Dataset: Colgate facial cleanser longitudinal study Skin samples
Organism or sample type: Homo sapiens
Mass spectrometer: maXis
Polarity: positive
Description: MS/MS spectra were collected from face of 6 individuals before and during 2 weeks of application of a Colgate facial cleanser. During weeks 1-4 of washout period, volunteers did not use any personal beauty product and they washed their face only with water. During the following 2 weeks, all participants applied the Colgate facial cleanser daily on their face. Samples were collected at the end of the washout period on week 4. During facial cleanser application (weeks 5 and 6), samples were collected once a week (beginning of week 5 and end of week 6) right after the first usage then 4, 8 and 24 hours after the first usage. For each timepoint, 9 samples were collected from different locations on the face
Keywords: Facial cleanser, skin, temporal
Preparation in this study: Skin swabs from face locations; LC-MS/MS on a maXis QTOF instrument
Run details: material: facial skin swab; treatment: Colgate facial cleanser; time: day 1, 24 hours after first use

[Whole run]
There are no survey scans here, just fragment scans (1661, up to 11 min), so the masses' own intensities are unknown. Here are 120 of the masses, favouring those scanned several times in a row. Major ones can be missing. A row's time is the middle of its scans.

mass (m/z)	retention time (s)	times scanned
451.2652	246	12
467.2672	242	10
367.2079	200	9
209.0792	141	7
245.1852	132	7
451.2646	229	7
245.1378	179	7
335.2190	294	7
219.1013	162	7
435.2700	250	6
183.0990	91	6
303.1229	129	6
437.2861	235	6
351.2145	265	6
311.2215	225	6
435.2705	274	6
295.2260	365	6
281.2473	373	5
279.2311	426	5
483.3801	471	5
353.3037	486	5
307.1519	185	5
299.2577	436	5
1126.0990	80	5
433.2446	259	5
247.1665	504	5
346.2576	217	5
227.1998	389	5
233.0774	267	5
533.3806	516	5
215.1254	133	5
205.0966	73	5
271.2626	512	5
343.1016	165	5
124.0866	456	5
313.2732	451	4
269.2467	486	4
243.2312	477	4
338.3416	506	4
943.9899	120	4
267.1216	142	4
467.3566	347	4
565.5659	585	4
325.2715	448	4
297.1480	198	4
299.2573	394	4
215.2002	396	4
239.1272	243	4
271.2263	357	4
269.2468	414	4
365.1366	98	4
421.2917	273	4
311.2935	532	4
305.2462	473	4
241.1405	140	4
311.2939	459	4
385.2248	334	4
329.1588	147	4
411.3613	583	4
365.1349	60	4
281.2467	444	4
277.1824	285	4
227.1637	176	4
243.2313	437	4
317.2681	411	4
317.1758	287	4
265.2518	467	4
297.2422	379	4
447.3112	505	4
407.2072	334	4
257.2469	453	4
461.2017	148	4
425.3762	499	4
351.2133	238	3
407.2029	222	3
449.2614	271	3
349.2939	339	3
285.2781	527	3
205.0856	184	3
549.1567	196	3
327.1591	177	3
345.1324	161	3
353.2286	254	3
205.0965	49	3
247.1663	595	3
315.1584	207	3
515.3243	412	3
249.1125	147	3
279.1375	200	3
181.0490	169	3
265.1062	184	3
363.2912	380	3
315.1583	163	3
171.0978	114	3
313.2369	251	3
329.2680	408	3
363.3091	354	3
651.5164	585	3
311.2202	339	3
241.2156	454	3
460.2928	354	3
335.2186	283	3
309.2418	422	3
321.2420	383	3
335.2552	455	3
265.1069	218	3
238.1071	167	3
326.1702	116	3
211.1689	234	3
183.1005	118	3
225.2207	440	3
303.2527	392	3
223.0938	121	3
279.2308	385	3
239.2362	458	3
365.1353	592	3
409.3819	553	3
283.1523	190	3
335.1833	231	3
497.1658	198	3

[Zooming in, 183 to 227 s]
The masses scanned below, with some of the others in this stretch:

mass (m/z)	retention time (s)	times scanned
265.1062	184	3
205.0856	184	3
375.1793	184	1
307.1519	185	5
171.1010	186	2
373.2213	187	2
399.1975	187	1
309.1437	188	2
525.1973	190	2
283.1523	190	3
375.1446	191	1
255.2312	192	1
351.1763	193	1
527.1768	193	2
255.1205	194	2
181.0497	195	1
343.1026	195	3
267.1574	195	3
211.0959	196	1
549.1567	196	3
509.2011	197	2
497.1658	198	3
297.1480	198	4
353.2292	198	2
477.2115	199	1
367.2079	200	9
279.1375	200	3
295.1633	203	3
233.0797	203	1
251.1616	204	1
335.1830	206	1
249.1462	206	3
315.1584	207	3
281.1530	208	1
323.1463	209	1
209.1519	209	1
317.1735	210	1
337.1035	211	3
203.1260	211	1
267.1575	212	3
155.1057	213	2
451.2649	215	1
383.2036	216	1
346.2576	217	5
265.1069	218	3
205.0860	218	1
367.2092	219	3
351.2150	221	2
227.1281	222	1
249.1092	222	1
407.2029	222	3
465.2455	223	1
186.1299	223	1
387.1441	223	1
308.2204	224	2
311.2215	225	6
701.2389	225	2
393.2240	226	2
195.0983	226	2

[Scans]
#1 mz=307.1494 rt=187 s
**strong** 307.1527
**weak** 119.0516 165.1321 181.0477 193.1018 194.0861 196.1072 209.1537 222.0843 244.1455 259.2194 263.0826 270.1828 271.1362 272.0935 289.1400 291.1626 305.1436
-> Best ion formula, uncertain: C15H24NaO5+. This scan alone may not settle the call.

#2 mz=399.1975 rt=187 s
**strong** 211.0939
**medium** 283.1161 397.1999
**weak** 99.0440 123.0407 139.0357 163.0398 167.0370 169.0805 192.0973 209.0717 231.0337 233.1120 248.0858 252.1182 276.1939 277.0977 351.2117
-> Tentatively Azelaic acid, O=C(O)CCCCCCCC(=O)O (C9H16O4, [2M+Na]+). (p = 0.66). Likely class: Fatty Acyls. This ion alone may not settle the call.
Fragment ions:
- 283.1161 C12H20NaO6+ (C6H12O2 lost)
- 211.0939 C9H16NaO4+ (C9H16O4 lost)
- 163.0398 C9H7O3+
- 139.0357 C5H8NaO3+
- 123.0407 C5H8NaO2+
- 99.0440 C5H7O2+

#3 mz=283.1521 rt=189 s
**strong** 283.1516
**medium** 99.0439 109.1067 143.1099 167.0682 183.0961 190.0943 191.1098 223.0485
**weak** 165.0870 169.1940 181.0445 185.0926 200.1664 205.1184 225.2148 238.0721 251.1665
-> Best ion formula, uncertain: C15H23O5+. This scan alone may not settle the call.

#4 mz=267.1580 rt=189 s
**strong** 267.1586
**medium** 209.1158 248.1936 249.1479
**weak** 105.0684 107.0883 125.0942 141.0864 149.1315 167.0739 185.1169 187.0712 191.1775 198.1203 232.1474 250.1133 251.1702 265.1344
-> C15H23O4+; most likely C15H22O4 as [M+H]+. No structure assigned.

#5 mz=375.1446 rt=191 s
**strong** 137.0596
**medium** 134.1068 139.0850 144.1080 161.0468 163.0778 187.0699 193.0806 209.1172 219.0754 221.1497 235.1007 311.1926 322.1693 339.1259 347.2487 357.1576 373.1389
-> Best ion formula, uncertain: C20H23O7+. This scan alone may not settle the call. Some main peaks are unassigned, so the spectrum may be mixed.

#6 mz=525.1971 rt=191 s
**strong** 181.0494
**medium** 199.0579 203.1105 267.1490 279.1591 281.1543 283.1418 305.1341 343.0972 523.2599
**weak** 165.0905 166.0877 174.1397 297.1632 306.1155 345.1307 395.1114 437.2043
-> Best ion formula, uncertain: C25H33O12+. (p = 0.82).
Fragment ions:
- 395.1114 C22H19O7+
- 345.1307 C19H21O6+ (C6H12O6 lost)
- 297.1632 C23H21+
- 281.1543 C19H21O2+
- 279.1591 C16H23O4+
- 181.0494 C9H9O4+
- 165.0905 C10H13O2+

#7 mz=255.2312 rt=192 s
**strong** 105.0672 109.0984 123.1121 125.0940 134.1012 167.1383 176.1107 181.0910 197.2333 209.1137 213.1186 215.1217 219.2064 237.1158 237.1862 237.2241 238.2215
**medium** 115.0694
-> Best ion formula, uncertain: C16H31O2+.

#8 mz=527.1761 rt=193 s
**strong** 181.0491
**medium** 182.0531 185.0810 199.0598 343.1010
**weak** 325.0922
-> Tentatively COc1cc(C(=O)OCC2OC(Oc3cc(OC)c(OC)c(OC)c3)C(O)C(O)C2O)cc(OC)c1O or a related isomer (C24H30O13, [M+H]+). (p = 0.53). Likely class: Tannins.
Candidates for C24H30O13 [M+H]+, with the chance of each:
- 12% COc1cc(C(=O)OCC2OC(Oc3cc(OC)c(OC)c(OC)c3)C(O)C(O)C2O)cc(OC)c1O
- 4% COc1cc(OC)c(OC2OC(COC(=O)c3cc(OC)c(O)c(OC)c3)C(O)C(O)C2O)c(OC)c1 (in silico)
- 84% none of these
Fragment ions:
- 343.1010 C15H19O9+ (C9H12O4 lost)
- 325.0922 C15H17O8+
- 199.0598 C9H11O5+
- 185.0810 C9H13O4+
- 181.0491 C9H9O4+

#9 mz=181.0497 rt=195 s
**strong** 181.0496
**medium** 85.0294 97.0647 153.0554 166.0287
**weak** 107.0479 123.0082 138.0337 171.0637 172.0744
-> C9H9O4+; most likely C9H8O4 as [M+H]+. No structure assigned. (p = 0.73).
Candidates for C9H8O4 [M+H]+, with the chance of each:
- 6% 5-hydroxy-7-methoxy-1-benzofuran-3-one, COc1cc(O)cc2c1OCC2=O
- 6% 5-methoxy-2,3-dihydro-1-benzofuran-4,7-dione, COC1=CC(=O)C2=C(CCO2)C1=O
- 4% 6-hydroxy-4-methoxy-3H-1-benzofuran-2-one, COc1cc(O)cc2c1CC(=O)O2
- 84% none of these
Fragment ions:
- 181.0496 C9H9O4+ precursor
- 153.0554 C8H9O3+ (CO lost)
- 107.0479 C7H7O+ (C2H2O3 lost)
- 97.0647 C6H9O+ (C3O3 lost)
- 85.0294 C4H5O2+ (C5H4O2 lost)

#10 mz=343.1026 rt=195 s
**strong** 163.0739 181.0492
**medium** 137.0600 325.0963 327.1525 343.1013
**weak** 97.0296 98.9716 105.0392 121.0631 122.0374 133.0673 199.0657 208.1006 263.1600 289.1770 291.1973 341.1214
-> C15H19O9+; most likely C15H18O9 as [M+H]+. No structure assigned. (p = 0.71).
Fragment ions:
- 343.1013 C15H19O9+ precursor
- 181.0492 C9H9O4+ (C6H10O5 lost)
- 163.0739 C10H11O2+ (C5H8O7 lost)
- 137.0600 C8H9O2+
- 97.0296 C5H5O2+

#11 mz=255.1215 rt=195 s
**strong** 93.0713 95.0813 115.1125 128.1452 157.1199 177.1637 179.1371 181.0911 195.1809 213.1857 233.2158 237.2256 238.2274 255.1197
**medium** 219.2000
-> Best ion formula, uncertain: C11H20NaO5+. This ion alone may not settle the call. Some main peaks are unassigned, so the spectrum may be mixed.

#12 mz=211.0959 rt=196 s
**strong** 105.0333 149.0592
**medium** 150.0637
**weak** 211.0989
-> Likely 2-(2-Hydroxyethoxy)ethyl benzoate, O=C(OCCOCCO)c1ccccc1 (C11H14O4, [M+H]+). (p = 0.76). Likely class: Benzene and substituted derivatives.
Candidates for C11H14O4 [M+H]+, with the chance of each:
- 76% 2-(2-Hydroxyethoxy)ethyl benzoate, O=C(OCCOCCO)c1ccccc1
- 24% none of these
Fragment ions:
- 149.0592 C9H9O2+ (C2H6O2 lost)
- 105.0333 C7H5O+ benzoyl

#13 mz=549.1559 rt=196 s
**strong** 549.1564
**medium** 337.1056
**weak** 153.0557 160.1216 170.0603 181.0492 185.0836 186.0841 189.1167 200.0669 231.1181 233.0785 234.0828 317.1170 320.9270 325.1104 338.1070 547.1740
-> Appears at about the same time as scan 8, and together they fit one molecule, C24H30O13, as [M+H]+ there and [M+Na]+ here. That would make the ion C24H30NaO13+.
Fragment ions:
- 549.1564 C24H30NaO13+ precursor
- 337.1056 C18H18NaO5+
- 317.1170 C21H17O3+
- 233.0785 C11H14NaO4+
- 181.0492 C9H9O4+
- 153.0557 C8H9O3+

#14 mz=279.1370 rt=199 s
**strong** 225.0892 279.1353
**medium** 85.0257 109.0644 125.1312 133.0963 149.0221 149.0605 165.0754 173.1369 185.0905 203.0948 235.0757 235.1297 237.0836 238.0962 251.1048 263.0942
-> Best ion formula, uncertain: C19H19O2+.

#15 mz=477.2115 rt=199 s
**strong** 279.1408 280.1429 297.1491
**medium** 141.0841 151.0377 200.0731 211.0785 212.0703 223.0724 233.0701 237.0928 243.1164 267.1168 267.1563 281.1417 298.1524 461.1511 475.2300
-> Best ion formula, uncertain: C25H33O9+. This scan alone may not settle the call. Some main peaks are unassigned, so the spectrum may be mixed.

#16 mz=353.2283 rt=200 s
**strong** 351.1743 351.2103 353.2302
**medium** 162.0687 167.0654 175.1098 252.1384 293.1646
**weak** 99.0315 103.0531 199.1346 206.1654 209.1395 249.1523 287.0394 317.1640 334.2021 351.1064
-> Best ion formula, uncertain: C20H33O5+. This scan alone may not settle the call. Some main peaks are unassigned, so the spectrum may be mixed.

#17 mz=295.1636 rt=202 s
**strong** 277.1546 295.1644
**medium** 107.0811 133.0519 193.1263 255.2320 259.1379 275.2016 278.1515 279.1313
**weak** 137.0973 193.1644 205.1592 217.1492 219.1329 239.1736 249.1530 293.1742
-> C15H23N2O4+; most likely C15H22N2O4 as [M+H]+. No structure assigned. This scan alone may not settle the call. (p = 0.74).
Fragment ions:
- 295.1644 C15H23N2O4+ precursor
- 279.1313 C14H19N2O4+ (CH4 lost)
- 277.1546 C15H21N2O3+ (H2O lost)
- 239.1736 C13H23N2O2+ (C2O2 lost)
- 219.1329 C9H19N2O4+ (C6H4 lost)
- 205.1592 C14H21O+ (CH2N2O3 lost)
- 107.0811 C3H11N2O2+ (C12H12O2 lost)

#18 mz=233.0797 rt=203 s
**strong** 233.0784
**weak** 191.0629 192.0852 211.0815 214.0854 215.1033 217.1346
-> Best ion formula, uncertain: C11H14NaO4+. This scan alone may not settle the call.

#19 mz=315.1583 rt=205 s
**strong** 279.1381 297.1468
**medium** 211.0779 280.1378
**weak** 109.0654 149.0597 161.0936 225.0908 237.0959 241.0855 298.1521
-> C19H23O4+; most likely C19H22O4 as [M+H]+. No structure assigned. (p = 0.84).
Fragment ions:
- 297.1468 C19H21O3+ (H2O lost)
- 279.1381 C19H19O2+ (2 H2O lost)
- 241.0855 C15H13O3+ (C4H10O lost)
- 225.0908 C15H13O2+ (C4H10O2 lost)
- 149.0597 C9H9O2+ (C10H14O2 lost)
- 109.0654 C7H9O+

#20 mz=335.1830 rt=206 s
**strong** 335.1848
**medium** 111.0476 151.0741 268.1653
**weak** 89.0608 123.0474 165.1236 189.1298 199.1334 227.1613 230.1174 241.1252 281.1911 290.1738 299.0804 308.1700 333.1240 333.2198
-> Best ion formula, uncertain: C19H27O5+. This scan alone may not settle the call.

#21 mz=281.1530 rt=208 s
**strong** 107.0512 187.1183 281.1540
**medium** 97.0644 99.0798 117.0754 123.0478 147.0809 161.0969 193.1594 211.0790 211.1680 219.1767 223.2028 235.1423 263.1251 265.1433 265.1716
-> Best ion formula, uncertain: C19H21O2+. This scan alone may not settle the call. Some main peaks are unassigned, so the spectrum may be mixed.

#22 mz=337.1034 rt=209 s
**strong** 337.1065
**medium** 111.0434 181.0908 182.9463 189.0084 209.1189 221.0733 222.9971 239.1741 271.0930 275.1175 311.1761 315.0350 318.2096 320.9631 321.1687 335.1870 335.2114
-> The ion is C18H18NaO5+. This ion alone may not settle the call.

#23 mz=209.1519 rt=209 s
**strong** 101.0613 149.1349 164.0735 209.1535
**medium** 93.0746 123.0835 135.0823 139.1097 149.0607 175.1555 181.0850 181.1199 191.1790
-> The ion is C13H21O2+. This scan alone may not settle the call. Some main peaks are unassigned, so the spectrum may be mixed.

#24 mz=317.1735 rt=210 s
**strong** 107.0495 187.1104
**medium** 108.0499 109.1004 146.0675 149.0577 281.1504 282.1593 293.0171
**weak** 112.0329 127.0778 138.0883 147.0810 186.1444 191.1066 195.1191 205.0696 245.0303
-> C19H25O4+; most likely C19H24O4 as [M+H]+. No structure assigned. (p = 0.81).
Fragment ions:
- 191.1066 C12H15O2+ (C7H10O2 lost)
- 187.1104 C13H15O+ (C6H10O3 lost)
- 147.0810 C10H11O+ (C9H14O3 lost)
- 109.1004 C8H13+
- 107.0495 C7H7O+

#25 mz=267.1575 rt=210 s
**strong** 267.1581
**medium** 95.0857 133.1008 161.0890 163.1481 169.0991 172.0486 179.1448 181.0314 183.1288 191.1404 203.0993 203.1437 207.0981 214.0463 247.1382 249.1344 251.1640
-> Best ion formula, uncertain: C15H23O4+. This scan alone may not settle the call.

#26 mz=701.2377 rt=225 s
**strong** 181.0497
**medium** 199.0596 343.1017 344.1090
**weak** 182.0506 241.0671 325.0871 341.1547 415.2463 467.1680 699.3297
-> C35H41O15+; most likely C35H40O15 as [M+H]+. No structure assigned. (p = 0.76).
Candidates for C35H40O15 [M+H]+, with the chance of each:
- 19% COc1cc(C2OCC3C(c4ccc(OC5OC(COC(=O)c6cc(OC)c(O)c(OC)c6)C(O)C(O)C5O)c(OC)c4)OCC23)ccc1O (in silico)
- 81% none of these
Fragment ions:
- 467.1680 C26H27O8+
- 415.2463 C25H35O5+
- 343.1017 C15H19O9+
- 341.1547 C24H21O2+
- 325.0871 C22H13O3+
- 199.0596 C9H11O5+
- 181.0497 C9H9O4+

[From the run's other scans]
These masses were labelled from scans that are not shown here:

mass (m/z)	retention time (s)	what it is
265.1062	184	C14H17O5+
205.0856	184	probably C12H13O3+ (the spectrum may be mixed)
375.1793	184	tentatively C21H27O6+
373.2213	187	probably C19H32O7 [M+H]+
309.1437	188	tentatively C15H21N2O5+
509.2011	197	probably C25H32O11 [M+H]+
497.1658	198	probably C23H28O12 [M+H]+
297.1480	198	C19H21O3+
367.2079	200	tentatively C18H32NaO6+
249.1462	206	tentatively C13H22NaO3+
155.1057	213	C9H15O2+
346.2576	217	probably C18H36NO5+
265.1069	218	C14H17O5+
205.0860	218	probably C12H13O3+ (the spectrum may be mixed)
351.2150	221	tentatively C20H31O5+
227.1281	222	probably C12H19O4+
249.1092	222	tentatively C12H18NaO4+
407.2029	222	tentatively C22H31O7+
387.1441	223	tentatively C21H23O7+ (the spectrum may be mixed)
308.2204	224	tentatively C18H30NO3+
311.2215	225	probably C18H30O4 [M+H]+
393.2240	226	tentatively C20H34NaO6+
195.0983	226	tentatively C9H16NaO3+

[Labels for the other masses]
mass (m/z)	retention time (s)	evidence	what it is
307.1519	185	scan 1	tentatively C15H24NaO5+
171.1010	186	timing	probably [M+H-H2O]+ of the molecule that gives 399.1975 (tentatively Azelaic acid)
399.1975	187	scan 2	tentatively Azelaic acid, C9H16O4 [2M+Na]+
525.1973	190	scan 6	tentatively C25H33O12+
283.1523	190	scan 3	tentatively C15H23O5+
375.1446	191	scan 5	tentatively C20H23O7+ (the spectrum may be mixed)
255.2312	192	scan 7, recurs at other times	tentatively C16H31O2+ (perhaps background, or a peak's tail)
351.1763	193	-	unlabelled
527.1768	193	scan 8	tentatively COc1cc(C(=O)OCC2OC(Oc3cc(OC)c(OC)c(OC)c3)C(O)C(O)C2O)cc(OC)c1O or an isomer, C24H30O13 [M+H]+
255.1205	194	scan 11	tentatively C11H20NaO5+ (the spectrum may be mixed)
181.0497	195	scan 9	probably C9H8O4 [M+H]+
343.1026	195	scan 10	probably C15H18O9 [M+H]+
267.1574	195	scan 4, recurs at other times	probably C15H22O4 [M+H]+ (perhaps background, or a peak's tail)
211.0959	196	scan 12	likely 2-(2-Hydroxyethoxy)ethyl benzoate, C11H14O4 [M+H]+, usually a lab contaminant
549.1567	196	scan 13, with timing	probably [M+Na]+ of the molecule that gives 527.1768 (C24H30O13)
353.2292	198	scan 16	tentatively C20H33O5+ (the spectrum may be mixed)
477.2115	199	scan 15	tentatively C25H33O9+ (the spectrum may be mixed)
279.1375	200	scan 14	tentatively C19H19O2+
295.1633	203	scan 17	probably C15H22N2O4 [M+H]+
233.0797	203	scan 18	tentatively C11H14NaO4+
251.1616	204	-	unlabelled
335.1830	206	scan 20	tentatively C19H27O5+
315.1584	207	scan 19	probably C19H22O4 [M+H]+
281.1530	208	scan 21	tentatively C19H21O2+ (the spectrum may be mixed)
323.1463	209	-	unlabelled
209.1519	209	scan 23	probably C13H21O2+ (the spectrum may be mixed)
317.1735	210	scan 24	probably C19H24O4 [M+H]+
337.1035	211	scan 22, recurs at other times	probably C18H18NaO5+ (perhaps background, or a peak's tail)
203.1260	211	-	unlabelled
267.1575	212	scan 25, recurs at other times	tentatively C15H23O4+ (perhaps background, or a peak's tail)
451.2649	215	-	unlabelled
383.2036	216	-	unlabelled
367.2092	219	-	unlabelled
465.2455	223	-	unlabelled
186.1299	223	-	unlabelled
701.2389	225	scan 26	probably C35H40O15 [M+H]+

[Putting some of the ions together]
- At 187 s, 2 masses probably come from one molecule, tentatively Azelaic acid (C9H16O4): 399.1975 [2M+Na]+ and 171.1010 [M+H-H2O]+.
- At 193 s, 2 masses probably come from one molecule, tentatively COc1cc(C(=O)OCC2OC(Oc3cc(OC)c(OC)c(OC)c3)C(O)C(O)C2O)cc(OC)c1O or an isomer (C24H30O13): 527.1768 [M+H]+ and 549.1567 [M+Na]+.